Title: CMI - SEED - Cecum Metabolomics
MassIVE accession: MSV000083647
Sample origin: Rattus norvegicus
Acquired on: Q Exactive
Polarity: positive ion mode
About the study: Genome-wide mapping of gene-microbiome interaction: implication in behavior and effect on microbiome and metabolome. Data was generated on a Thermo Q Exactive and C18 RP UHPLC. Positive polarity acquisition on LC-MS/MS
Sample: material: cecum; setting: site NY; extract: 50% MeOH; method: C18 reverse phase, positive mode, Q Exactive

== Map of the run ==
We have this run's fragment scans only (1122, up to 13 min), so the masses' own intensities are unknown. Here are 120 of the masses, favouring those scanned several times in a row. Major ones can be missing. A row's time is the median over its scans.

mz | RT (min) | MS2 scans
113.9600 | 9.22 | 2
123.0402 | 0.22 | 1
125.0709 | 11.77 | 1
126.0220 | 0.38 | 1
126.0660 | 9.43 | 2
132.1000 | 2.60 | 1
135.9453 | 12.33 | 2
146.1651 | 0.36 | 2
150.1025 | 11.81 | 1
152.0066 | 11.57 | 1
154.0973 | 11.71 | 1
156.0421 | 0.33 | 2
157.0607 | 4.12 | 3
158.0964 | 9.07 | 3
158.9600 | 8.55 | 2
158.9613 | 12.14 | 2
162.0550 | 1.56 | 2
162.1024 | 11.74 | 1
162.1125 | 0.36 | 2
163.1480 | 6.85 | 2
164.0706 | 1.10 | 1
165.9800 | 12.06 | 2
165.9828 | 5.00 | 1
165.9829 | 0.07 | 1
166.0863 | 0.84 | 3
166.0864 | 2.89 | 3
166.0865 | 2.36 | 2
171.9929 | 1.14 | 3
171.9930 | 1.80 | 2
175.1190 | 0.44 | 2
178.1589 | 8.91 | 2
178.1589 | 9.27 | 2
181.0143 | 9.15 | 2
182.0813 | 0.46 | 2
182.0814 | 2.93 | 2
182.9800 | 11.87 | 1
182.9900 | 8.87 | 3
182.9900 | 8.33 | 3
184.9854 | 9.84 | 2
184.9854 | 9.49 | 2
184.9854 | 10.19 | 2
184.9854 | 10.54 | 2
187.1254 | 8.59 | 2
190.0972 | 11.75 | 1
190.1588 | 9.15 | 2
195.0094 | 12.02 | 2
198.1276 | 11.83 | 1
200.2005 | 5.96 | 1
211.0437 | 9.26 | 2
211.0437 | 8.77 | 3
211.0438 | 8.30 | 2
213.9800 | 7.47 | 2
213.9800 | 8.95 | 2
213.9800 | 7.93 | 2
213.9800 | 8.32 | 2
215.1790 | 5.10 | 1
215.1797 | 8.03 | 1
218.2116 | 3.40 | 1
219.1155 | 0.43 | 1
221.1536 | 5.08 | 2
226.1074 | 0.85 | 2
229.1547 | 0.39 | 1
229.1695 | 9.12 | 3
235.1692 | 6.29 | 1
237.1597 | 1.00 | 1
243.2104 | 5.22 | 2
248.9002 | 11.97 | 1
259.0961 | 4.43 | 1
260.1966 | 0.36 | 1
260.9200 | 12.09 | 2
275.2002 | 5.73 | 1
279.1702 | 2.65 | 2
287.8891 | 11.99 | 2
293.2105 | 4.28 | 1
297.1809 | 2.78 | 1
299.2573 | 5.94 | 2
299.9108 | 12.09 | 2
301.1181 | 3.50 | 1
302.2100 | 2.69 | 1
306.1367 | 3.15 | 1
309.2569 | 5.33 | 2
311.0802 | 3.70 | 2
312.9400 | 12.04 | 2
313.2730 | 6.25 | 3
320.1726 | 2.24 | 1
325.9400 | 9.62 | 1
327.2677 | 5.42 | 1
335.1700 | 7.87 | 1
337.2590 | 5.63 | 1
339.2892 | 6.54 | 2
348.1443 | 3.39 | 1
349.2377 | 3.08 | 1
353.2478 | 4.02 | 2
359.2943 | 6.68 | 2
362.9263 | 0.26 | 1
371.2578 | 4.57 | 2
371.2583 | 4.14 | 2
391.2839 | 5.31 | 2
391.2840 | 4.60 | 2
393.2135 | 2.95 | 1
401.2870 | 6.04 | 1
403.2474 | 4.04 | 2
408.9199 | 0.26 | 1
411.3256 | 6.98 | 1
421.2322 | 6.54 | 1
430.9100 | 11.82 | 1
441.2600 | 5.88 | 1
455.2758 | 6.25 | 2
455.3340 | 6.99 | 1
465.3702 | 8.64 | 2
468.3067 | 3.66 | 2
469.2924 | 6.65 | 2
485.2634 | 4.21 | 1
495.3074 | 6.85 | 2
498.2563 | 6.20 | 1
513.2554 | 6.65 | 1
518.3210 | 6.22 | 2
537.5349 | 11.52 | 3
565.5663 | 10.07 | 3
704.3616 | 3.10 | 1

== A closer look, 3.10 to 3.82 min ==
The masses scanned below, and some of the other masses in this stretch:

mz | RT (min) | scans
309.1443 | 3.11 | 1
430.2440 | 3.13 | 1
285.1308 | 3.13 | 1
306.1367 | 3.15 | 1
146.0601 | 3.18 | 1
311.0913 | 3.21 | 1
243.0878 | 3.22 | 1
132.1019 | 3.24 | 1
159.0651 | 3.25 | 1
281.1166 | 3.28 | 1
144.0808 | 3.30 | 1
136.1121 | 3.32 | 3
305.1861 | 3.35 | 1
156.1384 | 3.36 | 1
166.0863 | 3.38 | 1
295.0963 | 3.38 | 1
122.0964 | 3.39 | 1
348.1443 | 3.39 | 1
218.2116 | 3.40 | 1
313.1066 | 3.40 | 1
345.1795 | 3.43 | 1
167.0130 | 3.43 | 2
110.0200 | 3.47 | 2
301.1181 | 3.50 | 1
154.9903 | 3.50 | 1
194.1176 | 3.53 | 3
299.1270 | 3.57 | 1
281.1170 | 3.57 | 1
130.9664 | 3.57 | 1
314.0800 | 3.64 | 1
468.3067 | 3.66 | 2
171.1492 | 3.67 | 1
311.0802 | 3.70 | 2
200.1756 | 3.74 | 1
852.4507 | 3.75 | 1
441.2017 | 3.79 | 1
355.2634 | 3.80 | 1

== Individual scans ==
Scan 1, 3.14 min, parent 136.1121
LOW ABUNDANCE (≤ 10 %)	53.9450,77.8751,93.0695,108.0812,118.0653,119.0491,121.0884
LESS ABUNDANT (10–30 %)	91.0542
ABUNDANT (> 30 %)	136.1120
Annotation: Ion formula C9H14N+; adduct and structure open.
Fragment ions:
  91.0542 C7H7+ loss of C2H7N
  93.0695 C7H9+ loss of C2H5N
  108.0812 C7H10N+ loss of C2H4
  121.0884 C8H11N+•
  136.1120 C9H14N+ (precursor)

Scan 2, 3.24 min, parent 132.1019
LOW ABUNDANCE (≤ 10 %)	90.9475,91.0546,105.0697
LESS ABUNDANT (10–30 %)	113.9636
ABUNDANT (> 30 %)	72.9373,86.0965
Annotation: Likely formula C6H13NO2 ([M+H]+, ion C6H14NO2+). Likely class: Carboxylic acids and derivatives.
Fragment ions:
  86.0965 C5H12N+ loss of CH2O2
Structure candidates for C6H13NO2 [M+H]+, most likely first:
  Isoleucine, CCC(C)C(N)C(=O)O: 0.47
  Leucine, CC(C)CC(N)C(=O)O: 0.06
  none of these: 0.47

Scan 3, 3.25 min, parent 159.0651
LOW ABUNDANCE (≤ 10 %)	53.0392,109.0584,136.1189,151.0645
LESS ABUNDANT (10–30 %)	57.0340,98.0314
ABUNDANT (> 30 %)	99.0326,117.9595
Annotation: Ion formula probably C7H11O4+. A better scan would help confirm this.

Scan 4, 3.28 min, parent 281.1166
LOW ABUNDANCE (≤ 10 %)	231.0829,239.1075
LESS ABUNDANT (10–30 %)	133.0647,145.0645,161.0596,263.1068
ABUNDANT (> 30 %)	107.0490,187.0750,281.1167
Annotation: Ion formula C18H17O3+; adduct and structure open.
Fragment ions:
  107.0490 C7H7O+
  133.0647 C9H9O+
  145.0645 C10H9O+
  161.0596 C10H9O2+
  187.0750 C12H11O2+ loss of C6H6O
  239.1075 C16H15O2+ loss of C2H2O
  263.1068 C18H15O2+ loss of H2O
  281.1167 C18H17O3+ (precursor)

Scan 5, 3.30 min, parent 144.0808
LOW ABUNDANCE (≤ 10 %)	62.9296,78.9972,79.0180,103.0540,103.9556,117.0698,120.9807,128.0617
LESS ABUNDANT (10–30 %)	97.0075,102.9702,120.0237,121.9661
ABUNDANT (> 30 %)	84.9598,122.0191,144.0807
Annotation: Ion formula C10H10N+; adduct and structure open. May be an in-source fragment. Some main peaks are unassigned, so the spectrum may be mixed.

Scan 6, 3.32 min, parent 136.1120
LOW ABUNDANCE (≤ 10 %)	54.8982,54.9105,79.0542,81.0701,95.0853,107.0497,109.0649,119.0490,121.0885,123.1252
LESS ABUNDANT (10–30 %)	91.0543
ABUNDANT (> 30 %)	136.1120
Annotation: Ion formula C9H14N+; adduct and structure open.
Fragment ions:
  79.0542 C6H7+ loss of C3H7N
  81.0701 C6H9+ loss of C3H5N
  91.0543 C7H7+ loss of C2H7N
  95.0853 C7H11+ loss of C2H3N
  121.0885 C8H11N+•
  136.1120 C9H14N+ (precursor)

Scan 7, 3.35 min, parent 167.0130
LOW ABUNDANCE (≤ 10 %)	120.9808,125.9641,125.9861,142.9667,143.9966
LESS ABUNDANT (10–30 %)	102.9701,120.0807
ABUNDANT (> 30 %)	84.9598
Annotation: Reads as calcium adduct ion (CaC5H7N2O2+).

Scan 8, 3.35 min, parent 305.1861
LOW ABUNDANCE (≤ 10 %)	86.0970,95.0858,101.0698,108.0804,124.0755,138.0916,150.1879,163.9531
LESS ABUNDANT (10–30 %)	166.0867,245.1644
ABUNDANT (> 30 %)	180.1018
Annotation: Ion formula C17H25N2O3+; adduct and structure open.
Fragment ions:
  86.0970 C5H12N+
  95.0858 C7H11+
  124.0755 C7H10NO+
  138.0916 C8H12NO+
  166.0867 C9H12NO2+
  180.1018 C10H14NO2+
  245.1644 C15H21N2O+ loss of C2H4O2

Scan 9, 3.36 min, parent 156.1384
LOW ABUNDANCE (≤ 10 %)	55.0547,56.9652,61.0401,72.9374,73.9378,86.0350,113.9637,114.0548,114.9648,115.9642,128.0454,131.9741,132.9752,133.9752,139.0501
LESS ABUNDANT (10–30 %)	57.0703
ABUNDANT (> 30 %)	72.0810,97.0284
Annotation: Likely formula C9H17NO ([M+H]+, ion C9H18NO+).
Fragment ions:
  57.0703 C4H9+ loss of C5H9NO
  72.0810 C4H10N+ loss of C5H8O

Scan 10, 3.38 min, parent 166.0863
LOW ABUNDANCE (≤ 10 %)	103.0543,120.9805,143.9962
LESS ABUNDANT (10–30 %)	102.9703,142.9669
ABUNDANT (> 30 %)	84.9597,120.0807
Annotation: Ion formula C9H12NO2+; adduct and structure open. Some main peaks are unassigned, so the spectrum may be mixed.

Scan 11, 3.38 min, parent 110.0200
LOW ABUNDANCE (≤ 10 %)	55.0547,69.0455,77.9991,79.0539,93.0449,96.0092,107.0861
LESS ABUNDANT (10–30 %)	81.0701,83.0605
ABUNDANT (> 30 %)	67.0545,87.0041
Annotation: Reads as inorganic or metal-containing ion. A better scan would help confirm this.

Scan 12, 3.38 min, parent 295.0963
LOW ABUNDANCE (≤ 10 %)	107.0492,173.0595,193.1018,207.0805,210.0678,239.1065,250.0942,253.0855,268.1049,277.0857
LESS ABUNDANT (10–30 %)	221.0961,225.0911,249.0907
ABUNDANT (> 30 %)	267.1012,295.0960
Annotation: Ion formula C18H15O4+; adduct and structure open.
Fragment ions:
  107.0492 C7H7O+
  207.0805 C15H11O+ loss of C3H4O3
  221.0961 C16H13O+ loss of C2H2O3
  225.0911 C15H13O2+ loss of C3H2O2
  239.1065 C16H15O2+ loss of C2O2
  249.0907 C17H13O2+ loss of CH2O2
  253.0855 C16H13O3+ loss of C2H2O
  267.1012 C17H15O3+ loss of CO
  277.0857 C18H13O3+ loss of H2O
  295.0960 C18H15O4+ (precursor)

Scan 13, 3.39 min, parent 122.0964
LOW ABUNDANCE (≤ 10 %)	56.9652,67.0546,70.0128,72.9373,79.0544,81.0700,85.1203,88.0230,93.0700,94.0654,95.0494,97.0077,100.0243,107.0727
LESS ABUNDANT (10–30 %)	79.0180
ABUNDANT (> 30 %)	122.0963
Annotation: Likely formula C8H11N ([M+H]+, ion C8H12N+).

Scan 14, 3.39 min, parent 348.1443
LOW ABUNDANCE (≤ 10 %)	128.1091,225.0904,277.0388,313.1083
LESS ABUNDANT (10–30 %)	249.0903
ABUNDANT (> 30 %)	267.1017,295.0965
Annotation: Likely formula C18H18O6 ([M+NH4]+, ion C18H22NO6+).
Fragment ions:
  249.0903 C17H13O2+
  267.1017 C17H15O3+
  295.0965 C18H15O4+ loss of 2 H2O + NH3

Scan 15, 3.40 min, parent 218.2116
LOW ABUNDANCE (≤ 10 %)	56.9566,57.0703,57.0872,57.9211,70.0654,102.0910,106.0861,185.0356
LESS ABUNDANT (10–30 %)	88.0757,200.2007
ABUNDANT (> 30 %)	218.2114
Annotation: Tentatively 2-[2-hydroxyethyl(octyl)amino]ethanol, CCCCCCCCN(CCO)CCO (C12H27NO2, [M+H]+). Likely class: Organonitrogen compounds.
Fragment ions:
  57.0703 C4H9+
  70.0654 C4H8N+
  88.0757 C4H10NO+
  102.0910 C5H12NO+
  106.0861 C4H12NO2+
  200.2007 C12H26NO+ loss of H2O
  218.2114 C12H28NO2+ (precursor)
Structure candidates, most likely first:
  2-[2-hydroxyethyl(octyl)amino]ethanol, CCCCCCCCN(CCO)CCO as [M+H]+: 0.57
  Dodecanoic acid, CCCCCCCCCCCC(=O)O as [M+NH4]+: 0.07
  none of these: 0.36

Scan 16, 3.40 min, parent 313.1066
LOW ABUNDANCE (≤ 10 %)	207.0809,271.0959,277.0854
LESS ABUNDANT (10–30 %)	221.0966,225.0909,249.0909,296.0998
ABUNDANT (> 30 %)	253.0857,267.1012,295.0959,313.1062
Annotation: Elutes with scan 14, and the two masses fit one molecule, C18H18O6, as [M+NH4]+ there and [M+H-H2O]+ here. The ion is then C18H17O5+.
Fragment ions:
  207.0809 C15H11O+
  221.0966 C16H13O+ loss of C2H4O4
  225.0909 C15H13O2+ loss of C3H4O3
  249.0909 C17H13O2+ loss of CH2O2 + H2O
  253.0857 C16H13O3+ loss of C2H4O2
  267.1012 C17H15O3+ loss of CH2O2
  277.0854 C18H13O3+ loss of 2 H2O
  295.0959 C18H15O4+ loss of H2O
  313.1062 C18H17O5+ (precursor)

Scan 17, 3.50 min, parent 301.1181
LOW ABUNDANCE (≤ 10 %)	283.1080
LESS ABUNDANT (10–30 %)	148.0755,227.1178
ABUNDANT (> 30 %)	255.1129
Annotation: Likely formula C16H16N2O4 ([M+H]+, ion C16H17N2O4+).
Fragment ions:
  148.0755 C9H10NO+
  227.1178 C14H15N2O+ loss of C2H2O3
  255.1129 C15H15N2O2+ loss of CH2O2
  283.1080 C16H15N2O3+ loss of H2O

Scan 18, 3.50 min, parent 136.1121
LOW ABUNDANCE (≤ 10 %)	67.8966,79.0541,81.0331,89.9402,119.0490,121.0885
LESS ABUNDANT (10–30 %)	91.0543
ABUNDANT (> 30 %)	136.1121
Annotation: Ion formula C9H14N+; adduct and structure open.
Fragment ions:
  79.0541 C6H7+ loss of C3H7N
  91.0543 C7H7+ loss of C2H7N
  121.0885 C8H11N+•
  136.1121 C9H14N+ (precursor)

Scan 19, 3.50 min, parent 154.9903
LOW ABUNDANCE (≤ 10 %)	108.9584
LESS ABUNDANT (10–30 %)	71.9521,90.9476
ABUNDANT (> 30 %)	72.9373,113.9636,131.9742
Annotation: Reads as inorganic or metal-containing ion.

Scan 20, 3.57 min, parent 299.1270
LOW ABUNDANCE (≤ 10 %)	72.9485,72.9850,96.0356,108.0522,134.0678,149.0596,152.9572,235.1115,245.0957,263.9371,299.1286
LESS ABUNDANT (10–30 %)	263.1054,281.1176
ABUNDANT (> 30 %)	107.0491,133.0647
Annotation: [M+H]+ of Enterolactone (C18H18O4); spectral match. O=C1OCC(Cc2cccc(O)c2)C1Cc1cccc(O)c1 Stereochemistry is not determined. Belongs to Lignans, neolignans and related compounds / Furanoid lignans.
Fragment ions:
  107.0491 C7H7O+ from *Cc1cccc(O)c1
  133.0647 C9H9O+
  149.0596 C9H9O2+
  235.1115 C17H15O+ loss of CH2O2 + H2O
  245.0957 C18H13O+ loss of 3 H2O
  281.1176 C18H17O3+ loss of H2O
  299.1286 C18H19O4+ (precursor)

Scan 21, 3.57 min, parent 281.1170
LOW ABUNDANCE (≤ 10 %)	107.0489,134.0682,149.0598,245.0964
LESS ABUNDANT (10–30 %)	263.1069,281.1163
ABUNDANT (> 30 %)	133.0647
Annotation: Comes out with scan 20, and the two masses fit one molecule, C18H18O4, as [M+H]+ there and [M+H-H2O]+ here. So this ion is probably C18H17O3+.
Fragment ions:
  107.0489 C7H7O+
  133.0647 C9H9O+
  149.0598 C9H9O2+
  245.0964 C18H13O+ loss of 2 H2O
  263.1069 C18H15O2+ loss of H2O
  281.1163 C18H17O3+ (precursor)

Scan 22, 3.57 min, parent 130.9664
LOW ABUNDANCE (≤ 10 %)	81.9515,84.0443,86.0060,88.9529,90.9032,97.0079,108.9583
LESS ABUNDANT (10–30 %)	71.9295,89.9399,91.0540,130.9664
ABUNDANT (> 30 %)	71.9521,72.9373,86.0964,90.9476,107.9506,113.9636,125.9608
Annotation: Reads as inorganic or metal-containing ion.

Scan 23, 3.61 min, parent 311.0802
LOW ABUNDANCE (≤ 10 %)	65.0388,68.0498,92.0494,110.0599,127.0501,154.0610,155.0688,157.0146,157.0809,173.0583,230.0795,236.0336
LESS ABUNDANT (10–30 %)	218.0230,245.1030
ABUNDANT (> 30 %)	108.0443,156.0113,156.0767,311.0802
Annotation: Putatively Sulfadimethoxine (C12H14N4O4S, [M+H]+): COc1cc(NS(=O)(=O)c2ccc(N)cc2)nc(OC)n1 The isomer Sulfadoxine (COc1ncnc(NS(=O)(=O)c2ccc(N)cc2)c1OC) fits about as well. Compound class: Benzene and substituted derivatives.
Fragment ions:
  65.0388 C5H5+
  92.0494 C6H6N+
  108.0443 C6H6NO+
  110.0599 C6H8NO+
  127.0501 C5H7N2O2+
  154.0610 C6H8N3O2+
  156.0113 C6H6NO2S+
  156.0767 C6H10N3O2+
  218.0230 C6H8N3O4S+ loss of C6H7N
  245.1030 C12H13N4O2+ loss of H2O2S
  311.0802 C12H15N4O4S+ (precursor)

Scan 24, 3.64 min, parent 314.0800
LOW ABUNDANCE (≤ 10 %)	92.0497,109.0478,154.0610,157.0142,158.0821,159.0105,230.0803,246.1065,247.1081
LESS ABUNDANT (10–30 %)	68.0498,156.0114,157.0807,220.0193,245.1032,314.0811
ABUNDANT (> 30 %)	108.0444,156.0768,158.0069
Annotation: Fragments with one fitting formula: 156.0768 C6H10N3O2+, 108.0444 C6H6NO+, 68.0498 C4H6N+.

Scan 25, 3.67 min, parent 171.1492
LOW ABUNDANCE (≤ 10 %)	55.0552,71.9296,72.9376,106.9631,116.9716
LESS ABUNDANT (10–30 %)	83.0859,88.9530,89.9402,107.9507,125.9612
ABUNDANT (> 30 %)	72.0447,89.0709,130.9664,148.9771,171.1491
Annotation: Ion formula probably C9H19N2O+. Some main peaks are unassigned, so the spectrum may be mixed.

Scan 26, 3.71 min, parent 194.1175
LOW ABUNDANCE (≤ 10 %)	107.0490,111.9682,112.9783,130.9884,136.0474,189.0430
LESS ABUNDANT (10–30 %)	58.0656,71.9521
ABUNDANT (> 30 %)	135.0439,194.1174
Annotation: Likely formula C11H16NO2 ([M]+, ion C11H16NO2+).
Fragment ions:
  58.0656 C3H8N+
  107.0490 C7H7O+ loss of C4H9NO
  135.0439 C8H7O2+ loss of C3H9N
  194.1174 C11H16NO2+ (precursor)
Structure candidates for C11H16NO2 [M]+, most likely first:
  (4-carboxyphenyl)methyl-trimethylazanium, C[N+](C)(C)Cc1ccc(C(=O)O)cc1: 0.48
  (3-carboxyphenyl)methyl-trimethylazanium, C[N+](C)(C)Cc1cccc(C(=O)O)c1: 0.03
  none of these: 0.49

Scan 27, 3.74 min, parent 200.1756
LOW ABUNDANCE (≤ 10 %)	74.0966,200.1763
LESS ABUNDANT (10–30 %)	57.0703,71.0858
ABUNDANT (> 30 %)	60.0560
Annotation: Likely formula C10H21N3O ([M+H]+, ion C10H22N3O+).
Fragment ions:
  57.0703 C4H9+
  71.0858 C5H11+
  74.0966 C4H12N+
  200.1763 C10H22N3O+ (precursor)
Structure candidates for C10H21N3O [M+H]+, most likely first:
  N-(diaminomethylidene)nonanamide, CCCCCCCCC(=O)N=C(N)N (in silico): 0.10
  none of these: 0.90

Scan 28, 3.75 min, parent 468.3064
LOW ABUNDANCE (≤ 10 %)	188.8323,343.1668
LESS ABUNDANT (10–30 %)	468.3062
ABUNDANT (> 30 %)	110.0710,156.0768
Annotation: Ion formula probably C24H42N3O6+. Likely class: Carboxylic acids and derivatives.
Fragment ions:
  110.0710 C5H8N3+
  156.0768 C6H10N3O2+
  468.3062 C24H42N3O6+ (precursor)

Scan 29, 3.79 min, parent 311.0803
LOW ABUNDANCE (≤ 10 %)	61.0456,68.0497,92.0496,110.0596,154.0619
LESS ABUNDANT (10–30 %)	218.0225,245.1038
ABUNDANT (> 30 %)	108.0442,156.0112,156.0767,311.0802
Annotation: Neutral formula C12H14N4O4S ([M+H]+); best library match Sulfadimethoxine, SMILES COc1cc(NS(=O)(=O)c2ccc(N)cc2)nc(OC)n1. Alternative with the same formula: Sulfadoxine (COc1ncnc(NS(=O)(=O)c2ccc(N)cc2)c1OC). Belongs to Benzene and substituted derivatives.
Fragment ions:
  108.0442 C6H6NO+
  156.0112 C6H6NO2S+
  156.0767 C6H10N3O2+
  218.0225 C6H8N3O4S+ loss of C6H7N
  245.1038 C12H13N4O2+ loss of H2O2S
  311.0802 C12H15N4O4S+ (precursor)

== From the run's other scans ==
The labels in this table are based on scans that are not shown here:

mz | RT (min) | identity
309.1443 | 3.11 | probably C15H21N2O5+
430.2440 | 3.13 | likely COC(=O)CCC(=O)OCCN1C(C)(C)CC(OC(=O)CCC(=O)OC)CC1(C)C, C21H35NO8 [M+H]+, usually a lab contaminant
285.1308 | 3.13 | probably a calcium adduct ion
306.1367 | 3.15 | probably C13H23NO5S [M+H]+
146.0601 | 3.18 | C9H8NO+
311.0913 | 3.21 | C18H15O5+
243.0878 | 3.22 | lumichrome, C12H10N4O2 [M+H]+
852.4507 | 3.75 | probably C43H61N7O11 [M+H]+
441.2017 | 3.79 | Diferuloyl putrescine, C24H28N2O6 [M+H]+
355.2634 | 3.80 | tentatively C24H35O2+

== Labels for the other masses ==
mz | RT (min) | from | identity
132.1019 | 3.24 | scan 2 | probably C6H13NO2 [M+H]+
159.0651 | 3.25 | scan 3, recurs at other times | tentatively C7H11O4+ (perhaps background, or a peak's tail)
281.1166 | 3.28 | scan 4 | C18H17O3+
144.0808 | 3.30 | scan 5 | probably C10H10N+ (the spectrum may be mixed)
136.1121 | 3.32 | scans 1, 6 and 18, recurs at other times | C9H14N+ (perhaps background, or a peak's tail)
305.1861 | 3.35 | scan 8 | C17H25N2O3+
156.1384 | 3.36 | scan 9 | probably C9H17NO [M+H]+
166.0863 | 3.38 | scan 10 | probably C9H12NO2+ (the spectrum may be mixed)
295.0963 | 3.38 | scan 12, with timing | probably [M+H-H2O]+ of the molecule that gives 313.1066 (C18H16O5)
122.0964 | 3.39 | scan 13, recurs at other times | probably C8H11N [M+H]+ (perhaps background, or a peak's tail)
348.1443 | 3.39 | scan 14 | probably C18H18O6 [M+NH4]+
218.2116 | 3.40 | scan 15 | tentatively 2-[2-hydroxyethyl(octyl)amino]ethanol, C12H27NO2 [M+H]+, usually a lab contaminant
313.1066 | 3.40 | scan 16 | probably C18H16O5 [M+H]+
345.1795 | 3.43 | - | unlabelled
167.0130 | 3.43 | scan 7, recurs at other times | probably a calcium adduct ion (perhaps background, or a peak's tail)
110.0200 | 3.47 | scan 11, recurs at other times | probably an inorganic or metal-containing ion (perhaps background, or a peak's tail)
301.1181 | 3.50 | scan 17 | probably C16H16N2O4 [M+H]+
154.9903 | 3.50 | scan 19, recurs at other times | probably an inorganic or metal-containing ion (perhaps background, or a peak's tail)
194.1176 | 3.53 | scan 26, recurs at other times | probably C11H16NO2 [M]+ (perhaps background, or a peak's tail)
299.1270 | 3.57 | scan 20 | putatively Enterolactone, C18H18O4 [M+H]+
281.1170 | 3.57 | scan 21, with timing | probably [M+H-H2O]+ of the molecule that gives 299.1270 (putatively Enterolactone)
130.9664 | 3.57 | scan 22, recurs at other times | probably an inorganic or metal-containing ion (perhaps background, or a peak's tail)
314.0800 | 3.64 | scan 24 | unlabelled
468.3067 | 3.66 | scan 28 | tentatively C24H42N3O6+
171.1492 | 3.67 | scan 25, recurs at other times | tentatively C9H19N2O+ (the spectrum may be mixed) (perhaps background, or a peak's tail)
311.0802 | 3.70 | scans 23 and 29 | putatively Sulfadimethoxine or an isomer, C12H14N4O4S [M+H]+, often an added standard
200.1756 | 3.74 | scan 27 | probably C10H21N3O [M+H]+

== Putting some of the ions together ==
- At 3.40 min, 2 masses probably come from one molecule, C18H16O5: 313.1066 [M+H]+ and 295.0963 [M+H-H2O]+.
- At 3.57 min, 2 masses probably come from one molecule, putatively Enterolactone (C18H18O4): 299.1270 [M+H]+ and 281.1170 [M+H-H2O]+.